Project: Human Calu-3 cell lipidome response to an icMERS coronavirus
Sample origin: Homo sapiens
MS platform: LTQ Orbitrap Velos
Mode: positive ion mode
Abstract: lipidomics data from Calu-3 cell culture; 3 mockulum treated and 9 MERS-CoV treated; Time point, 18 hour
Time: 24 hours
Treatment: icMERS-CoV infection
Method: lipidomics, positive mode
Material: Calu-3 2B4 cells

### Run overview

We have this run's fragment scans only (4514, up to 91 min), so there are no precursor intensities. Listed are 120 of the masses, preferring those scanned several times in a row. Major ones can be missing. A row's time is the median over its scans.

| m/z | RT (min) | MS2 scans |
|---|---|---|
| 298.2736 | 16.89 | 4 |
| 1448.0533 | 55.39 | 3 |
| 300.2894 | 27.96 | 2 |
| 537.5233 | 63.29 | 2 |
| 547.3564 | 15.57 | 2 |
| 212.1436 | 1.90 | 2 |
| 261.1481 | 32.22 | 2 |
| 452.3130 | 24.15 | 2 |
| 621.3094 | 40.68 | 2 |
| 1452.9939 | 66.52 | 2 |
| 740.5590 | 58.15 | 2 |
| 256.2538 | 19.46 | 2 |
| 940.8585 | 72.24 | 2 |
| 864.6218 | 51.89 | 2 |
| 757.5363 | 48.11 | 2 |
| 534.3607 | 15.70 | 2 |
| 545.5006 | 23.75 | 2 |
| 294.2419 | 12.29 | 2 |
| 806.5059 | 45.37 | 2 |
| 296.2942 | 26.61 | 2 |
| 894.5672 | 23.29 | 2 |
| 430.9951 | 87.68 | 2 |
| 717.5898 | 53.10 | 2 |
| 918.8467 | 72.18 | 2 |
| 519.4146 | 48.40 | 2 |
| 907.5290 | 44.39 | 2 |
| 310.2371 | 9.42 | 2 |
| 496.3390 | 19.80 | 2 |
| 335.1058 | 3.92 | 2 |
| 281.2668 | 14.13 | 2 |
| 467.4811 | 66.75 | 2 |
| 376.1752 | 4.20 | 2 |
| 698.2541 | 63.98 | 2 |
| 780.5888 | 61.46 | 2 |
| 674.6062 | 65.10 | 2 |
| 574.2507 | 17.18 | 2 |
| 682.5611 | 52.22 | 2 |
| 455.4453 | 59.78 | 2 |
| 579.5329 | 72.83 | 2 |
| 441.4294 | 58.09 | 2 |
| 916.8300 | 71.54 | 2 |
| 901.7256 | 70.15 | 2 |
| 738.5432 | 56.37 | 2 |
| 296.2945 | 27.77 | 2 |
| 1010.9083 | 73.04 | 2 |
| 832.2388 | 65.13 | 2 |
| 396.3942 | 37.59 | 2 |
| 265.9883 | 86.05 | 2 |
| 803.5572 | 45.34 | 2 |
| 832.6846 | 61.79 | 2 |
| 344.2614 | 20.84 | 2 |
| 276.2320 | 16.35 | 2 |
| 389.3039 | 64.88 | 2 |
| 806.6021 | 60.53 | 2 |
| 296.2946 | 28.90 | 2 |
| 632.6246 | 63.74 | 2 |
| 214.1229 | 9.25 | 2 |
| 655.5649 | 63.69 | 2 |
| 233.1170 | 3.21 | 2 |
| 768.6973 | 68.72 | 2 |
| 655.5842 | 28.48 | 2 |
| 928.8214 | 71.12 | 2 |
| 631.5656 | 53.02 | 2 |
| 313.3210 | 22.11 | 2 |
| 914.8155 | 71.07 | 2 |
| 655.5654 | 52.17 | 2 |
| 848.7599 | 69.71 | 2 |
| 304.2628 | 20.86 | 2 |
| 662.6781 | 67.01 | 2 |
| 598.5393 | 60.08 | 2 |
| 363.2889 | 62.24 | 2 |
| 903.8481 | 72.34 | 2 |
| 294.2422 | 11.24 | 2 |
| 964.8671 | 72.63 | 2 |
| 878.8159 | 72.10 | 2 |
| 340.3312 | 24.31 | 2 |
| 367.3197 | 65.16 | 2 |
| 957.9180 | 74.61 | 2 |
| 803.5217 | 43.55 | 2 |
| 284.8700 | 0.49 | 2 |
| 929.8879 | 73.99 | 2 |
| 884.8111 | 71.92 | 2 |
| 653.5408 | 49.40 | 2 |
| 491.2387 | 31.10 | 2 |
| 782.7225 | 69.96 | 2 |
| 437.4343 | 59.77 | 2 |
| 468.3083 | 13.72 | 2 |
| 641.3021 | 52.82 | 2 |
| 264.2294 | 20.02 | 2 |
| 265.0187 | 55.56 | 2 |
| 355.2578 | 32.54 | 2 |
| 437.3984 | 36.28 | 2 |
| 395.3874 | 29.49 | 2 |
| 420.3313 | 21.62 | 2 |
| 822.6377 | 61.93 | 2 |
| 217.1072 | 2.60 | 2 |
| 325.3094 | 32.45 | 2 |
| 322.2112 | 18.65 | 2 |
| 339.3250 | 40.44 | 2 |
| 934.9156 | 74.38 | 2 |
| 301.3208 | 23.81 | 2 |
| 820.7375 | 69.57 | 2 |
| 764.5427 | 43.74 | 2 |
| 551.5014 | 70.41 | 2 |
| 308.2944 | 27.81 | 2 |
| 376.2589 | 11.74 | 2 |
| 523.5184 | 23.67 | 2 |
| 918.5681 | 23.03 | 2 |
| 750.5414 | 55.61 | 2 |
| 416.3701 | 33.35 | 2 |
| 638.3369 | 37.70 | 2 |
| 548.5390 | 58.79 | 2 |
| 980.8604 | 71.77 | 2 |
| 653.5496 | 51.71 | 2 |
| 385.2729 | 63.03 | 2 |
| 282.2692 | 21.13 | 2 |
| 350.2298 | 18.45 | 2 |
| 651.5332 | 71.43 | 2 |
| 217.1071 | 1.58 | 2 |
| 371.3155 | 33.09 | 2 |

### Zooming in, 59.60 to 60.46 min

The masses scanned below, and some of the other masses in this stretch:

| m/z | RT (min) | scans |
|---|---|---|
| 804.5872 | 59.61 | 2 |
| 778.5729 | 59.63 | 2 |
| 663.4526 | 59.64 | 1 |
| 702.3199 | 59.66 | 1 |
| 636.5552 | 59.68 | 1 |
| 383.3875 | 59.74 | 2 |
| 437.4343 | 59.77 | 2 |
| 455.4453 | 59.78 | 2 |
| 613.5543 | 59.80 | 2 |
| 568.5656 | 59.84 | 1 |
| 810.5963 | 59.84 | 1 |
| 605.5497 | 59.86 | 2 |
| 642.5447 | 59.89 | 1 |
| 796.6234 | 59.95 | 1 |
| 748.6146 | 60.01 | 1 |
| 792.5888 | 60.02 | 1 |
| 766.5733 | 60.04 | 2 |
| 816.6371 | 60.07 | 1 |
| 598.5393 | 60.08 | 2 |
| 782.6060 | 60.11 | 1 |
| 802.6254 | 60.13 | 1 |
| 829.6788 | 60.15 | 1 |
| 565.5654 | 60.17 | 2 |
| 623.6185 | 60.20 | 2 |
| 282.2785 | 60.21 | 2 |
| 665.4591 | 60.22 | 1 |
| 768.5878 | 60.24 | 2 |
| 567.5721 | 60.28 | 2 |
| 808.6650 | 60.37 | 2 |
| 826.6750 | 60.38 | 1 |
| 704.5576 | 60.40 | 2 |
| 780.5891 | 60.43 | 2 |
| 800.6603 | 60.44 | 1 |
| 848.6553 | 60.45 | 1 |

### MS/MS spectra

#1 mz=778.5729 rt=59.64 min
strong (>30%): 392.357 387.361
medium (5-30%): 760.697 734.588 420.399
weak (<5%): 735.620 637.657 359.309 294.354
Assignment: A weak lead: PE 40:4, C45H82NO8P, [M+H-H2O]+. This scan alone may not settle the call.
Fragment ions: 734.588 C44H81NO5P+ (CO2 lost); 387.361 C27H47O+

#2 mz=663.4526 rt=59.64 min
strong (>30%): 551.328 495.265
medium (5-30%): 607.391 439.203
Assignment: Likely Tris(2,4-di-tert-butylphenyl)phosphate, CC(C)(C)c1ccc(OP(=O)(Oc2ccc(C(C)(C)C)cc2C(C)(C)C)Oc2ccc(C(C)(C)C)cc2C(C)(C)C)c(C(C)(C)C)c1 or a close isomer (C42H63O4P, [M+H]+).
Fragment ions: 607.391 C38H56O4P+ (C4H8 lost); 551.328 C34H48O4P+; 495.265 C30H40O4P+; 439.203 C26H32O4P+
Possible structures for C42H63O4P [M+H]+ (probability): Tris(2,4-di-tert-butylphenyl)phosphate, CC(C)(C)c1ccc(OP(=O)(Oc2ccc(C(C)(C)C)cc2C(C)(C)C)Oc2ccc(C(C)(C)C)cc2C(C)(C)C)c(C(C)(C)C)c1: 0.40; tris(3,5-ditert-butylphenyl) phosphate, CC(C)(C)c1cc(OP(=O)(Oc2cc(C(C)(C)C)cc(C(C)(C)C)c2)Oc2cc(C(C)(C)C)cc(C(C)(C)C)c2)cc(C(C)(C)C)c1: 0.04; not listed: 0.56

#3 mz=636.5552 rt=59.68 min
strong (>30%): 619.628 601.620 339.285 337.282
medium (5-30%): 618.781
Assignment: Reads as inorganic or metal-containing ion.

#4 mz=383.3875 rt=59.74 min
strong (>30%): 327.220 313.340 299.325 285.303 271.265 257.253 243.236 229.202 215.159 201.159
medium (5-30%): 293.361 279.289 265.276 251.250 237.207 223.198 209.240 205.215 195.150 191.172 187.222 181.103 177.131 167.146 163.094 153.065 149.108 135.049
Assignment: Tentative composition C25H51O2+. This scan alone may not settle the call. Some main peaks are unassigned, so the spectrum may be mixed.

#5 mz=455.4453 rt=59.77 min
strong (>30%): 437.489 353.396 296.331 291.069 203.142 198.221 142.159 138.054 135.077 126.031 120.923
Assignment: Tentative composition C29H59O3+. This scan alone may not settle the call.

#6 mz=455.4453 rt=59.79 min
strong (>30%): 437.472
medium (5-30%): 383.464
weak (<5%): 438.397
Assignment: Tentative composition C29H59O3+. This scan alone may not settle the call. Some main peaks are unassigned, so the spectrum may be mixed.

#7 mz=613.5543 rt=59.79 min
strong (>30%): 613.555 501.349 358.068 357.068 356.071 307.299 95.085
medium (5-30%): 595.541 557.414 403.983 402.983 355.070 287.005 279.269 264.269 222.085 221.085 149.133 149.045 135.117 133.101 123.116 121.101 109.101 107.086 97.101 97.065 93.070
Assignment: Low-mass fragments fit 149.133 C11H17+, 135.117 C10H15+, 133.101 C10H13+, 123.116 C9H15+, 121.101 C9H13+, 109.101 C8H13+, 107.086 C8H11+, 97.101 C7H13+, 97.065 C6H9O+, 95.085 C7H11+, 93.070 C7H9+.

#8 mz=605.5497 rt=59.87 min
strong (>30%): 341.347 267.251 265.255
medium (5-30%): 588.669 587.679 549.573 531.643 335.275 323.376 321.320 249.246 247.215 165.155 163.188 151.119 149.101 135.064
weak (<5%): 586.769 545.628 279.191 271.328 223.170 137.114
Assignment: Tentative composition C39H73O4+.

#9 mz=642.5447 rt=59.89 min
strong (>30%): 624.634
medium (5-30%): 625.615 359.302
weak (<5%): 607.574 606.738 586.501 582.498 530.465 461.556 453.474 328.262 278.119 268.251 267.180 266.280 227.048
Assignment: Tentative composition C41H72NO4+.

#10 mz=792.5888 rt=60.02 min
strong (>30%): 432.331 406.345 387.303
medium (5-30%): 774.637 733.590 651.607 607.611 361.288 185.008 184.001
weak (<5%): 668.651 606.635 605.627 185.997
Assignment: Tentative composition C46H83NO7P+.
Fragment ions: 733.590 C45H82O5P+ (CHNO2 lost); 651.607 C45H79O2+; 184.001 C3H7NO6P+

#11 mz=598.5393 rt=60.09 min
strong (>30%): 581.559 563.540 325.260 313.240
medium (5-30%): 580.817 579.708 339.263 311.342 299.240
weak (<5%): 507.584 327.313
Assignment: Tentative composition C36H72NO5+. This scan alone may not settle the call.

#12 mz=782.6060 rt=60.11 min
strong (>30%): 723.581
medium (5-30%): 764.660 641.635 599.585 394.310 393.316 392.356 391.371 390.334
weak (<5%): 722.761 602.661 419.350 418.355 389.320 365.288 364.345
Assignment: Tentative composition C45H85NO7P+. Some main peaks are unassigned, so the spectrum may be mixed.

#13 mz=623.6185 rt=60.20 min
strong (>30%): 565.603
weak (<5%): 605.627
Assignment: Tentative composition C38H79N4O2+. This scan alone may not settle the call.
Fragment ions: 565.603 C37H77N2O+ (CH2N2O lost)
Possible structures for C38H78N4O2 [M+H]+ (probability): CCCCCCCCCCCCCCCC(=O)NCCNCCNCCNC(=O)CCCCCCCCCCCCCCC: 0.27; not listed: 0.73

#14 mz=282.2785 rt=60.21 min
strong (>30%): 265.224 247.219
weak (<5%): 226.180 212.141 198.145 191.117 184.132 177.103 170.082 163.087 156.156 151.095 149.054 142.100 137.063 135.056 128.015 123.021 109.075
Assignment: Composition C18H36NO+; not identified further. This scan alone may not settle the call. Some main peaks are unassigned, so the spectrum may be mixed.

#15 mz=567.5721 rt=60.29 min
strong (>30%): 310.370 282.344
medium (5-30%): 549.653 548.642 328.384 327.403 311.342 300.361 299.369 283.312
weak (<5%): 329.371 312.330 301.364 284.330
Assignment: Tentative composition C36H73N2O2+. What was isolated is the M+2 isotope of that ion.

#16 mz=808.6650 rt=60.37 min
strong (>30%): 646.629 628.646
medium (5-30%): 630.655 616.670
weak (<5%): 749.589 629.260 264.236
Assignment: Composition C48H90NO8+; not identified further. This scan alone may not settle the call.

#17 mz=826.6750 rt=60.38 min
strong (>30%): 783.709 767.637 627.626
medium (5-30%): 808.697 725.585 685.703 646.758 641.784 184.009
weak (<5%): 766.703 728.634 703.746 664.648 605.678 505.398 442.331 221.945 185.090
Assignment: A weak lead: HexCer 42:1;O4, C48H93NO10, [M+H-H2O]+. This scan alone may not settle the call.
Fragment ions: 767.637 C46H87O8+ (C2H5NO lost); 627.626 C40H83O4+; 184.009 C3H6NO8+

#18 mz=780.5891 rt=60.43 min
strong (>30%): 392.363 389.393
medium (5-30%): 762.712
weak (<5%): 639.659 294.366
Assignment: Tentative composition C45H83NO7P+. This scan alone may not settle the call.

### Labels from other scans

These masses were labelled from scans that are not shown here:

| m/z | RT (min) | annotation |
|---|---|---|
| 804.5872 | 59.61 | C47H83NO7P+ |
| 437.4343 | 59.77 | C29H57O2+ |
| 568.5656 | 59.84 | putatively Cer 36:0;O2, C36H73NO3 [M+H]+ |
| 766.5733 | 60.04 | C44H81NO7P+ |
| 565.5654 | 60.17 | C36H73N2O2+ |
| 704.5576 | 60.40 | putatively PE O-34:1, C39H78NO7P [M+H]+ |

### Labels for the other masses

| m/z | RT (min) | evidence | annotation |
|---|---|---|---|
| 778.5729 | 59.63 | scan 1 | tentatively PE 40:4, C45H82NO8P [M+H-H2O]+ |
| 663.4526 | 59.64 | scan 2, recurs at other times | likely Tris(2,4-di-tert-butylphenyl)phosphate or an isomer, C42H63O4P [M+H]+, usually a lab contaminant (perhaps background, or a peak's tail) |
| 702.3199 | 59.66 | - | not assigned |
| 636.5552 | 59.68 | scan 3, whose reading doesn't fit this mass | not assigned |
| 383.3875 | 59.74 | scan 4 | tentatively C25H51O2+ (the spectrum may be mixed) |
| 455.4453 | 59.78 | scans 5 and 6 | tentatively C29H59O3+ |
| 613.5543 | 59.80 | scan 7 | not assigned |
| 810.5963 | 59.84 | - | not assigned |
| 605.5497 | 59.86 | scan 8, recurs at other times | tentatively C39H73O4+ (perhaps background, or a peak's tail) |
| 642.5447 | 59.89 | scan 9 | tentatively C41H72NO4+ |
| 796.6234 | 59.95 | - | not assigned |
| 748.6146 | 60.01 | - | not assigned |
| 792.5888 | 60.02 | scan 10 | tentatively C46H83NO7P+ |
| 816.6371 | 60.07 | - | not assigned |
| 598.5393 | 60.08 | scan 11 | tentatively C36H72NO5+ |
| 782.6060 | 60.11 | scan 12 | tentatively C45H85NO7P+ (the spectrum may be mixed) |
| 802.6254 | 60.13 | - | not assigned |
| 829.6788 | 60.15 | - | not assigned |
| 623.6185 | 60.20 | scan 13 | tentatively C38H79N4O2+ |
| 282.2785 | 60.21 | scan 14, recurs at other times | probably C18H36NO+ (the spectrum may be mixed) (perhaps background, or a peak's tail) |
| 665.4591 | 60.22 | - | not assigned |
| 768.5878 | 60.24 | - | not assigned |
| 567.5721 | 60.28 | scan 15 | perhaps an isotope peak of C36H73N2O2+ |
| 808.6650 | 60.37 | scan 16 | probably C48H90NO8+ |
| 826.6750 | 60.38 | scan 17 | tentatively HexCer 42:1;O4, C48H93NO10 [M+H-H2O]+ |
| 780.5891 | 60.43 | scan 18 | tentatively C45H83NO7P+ |
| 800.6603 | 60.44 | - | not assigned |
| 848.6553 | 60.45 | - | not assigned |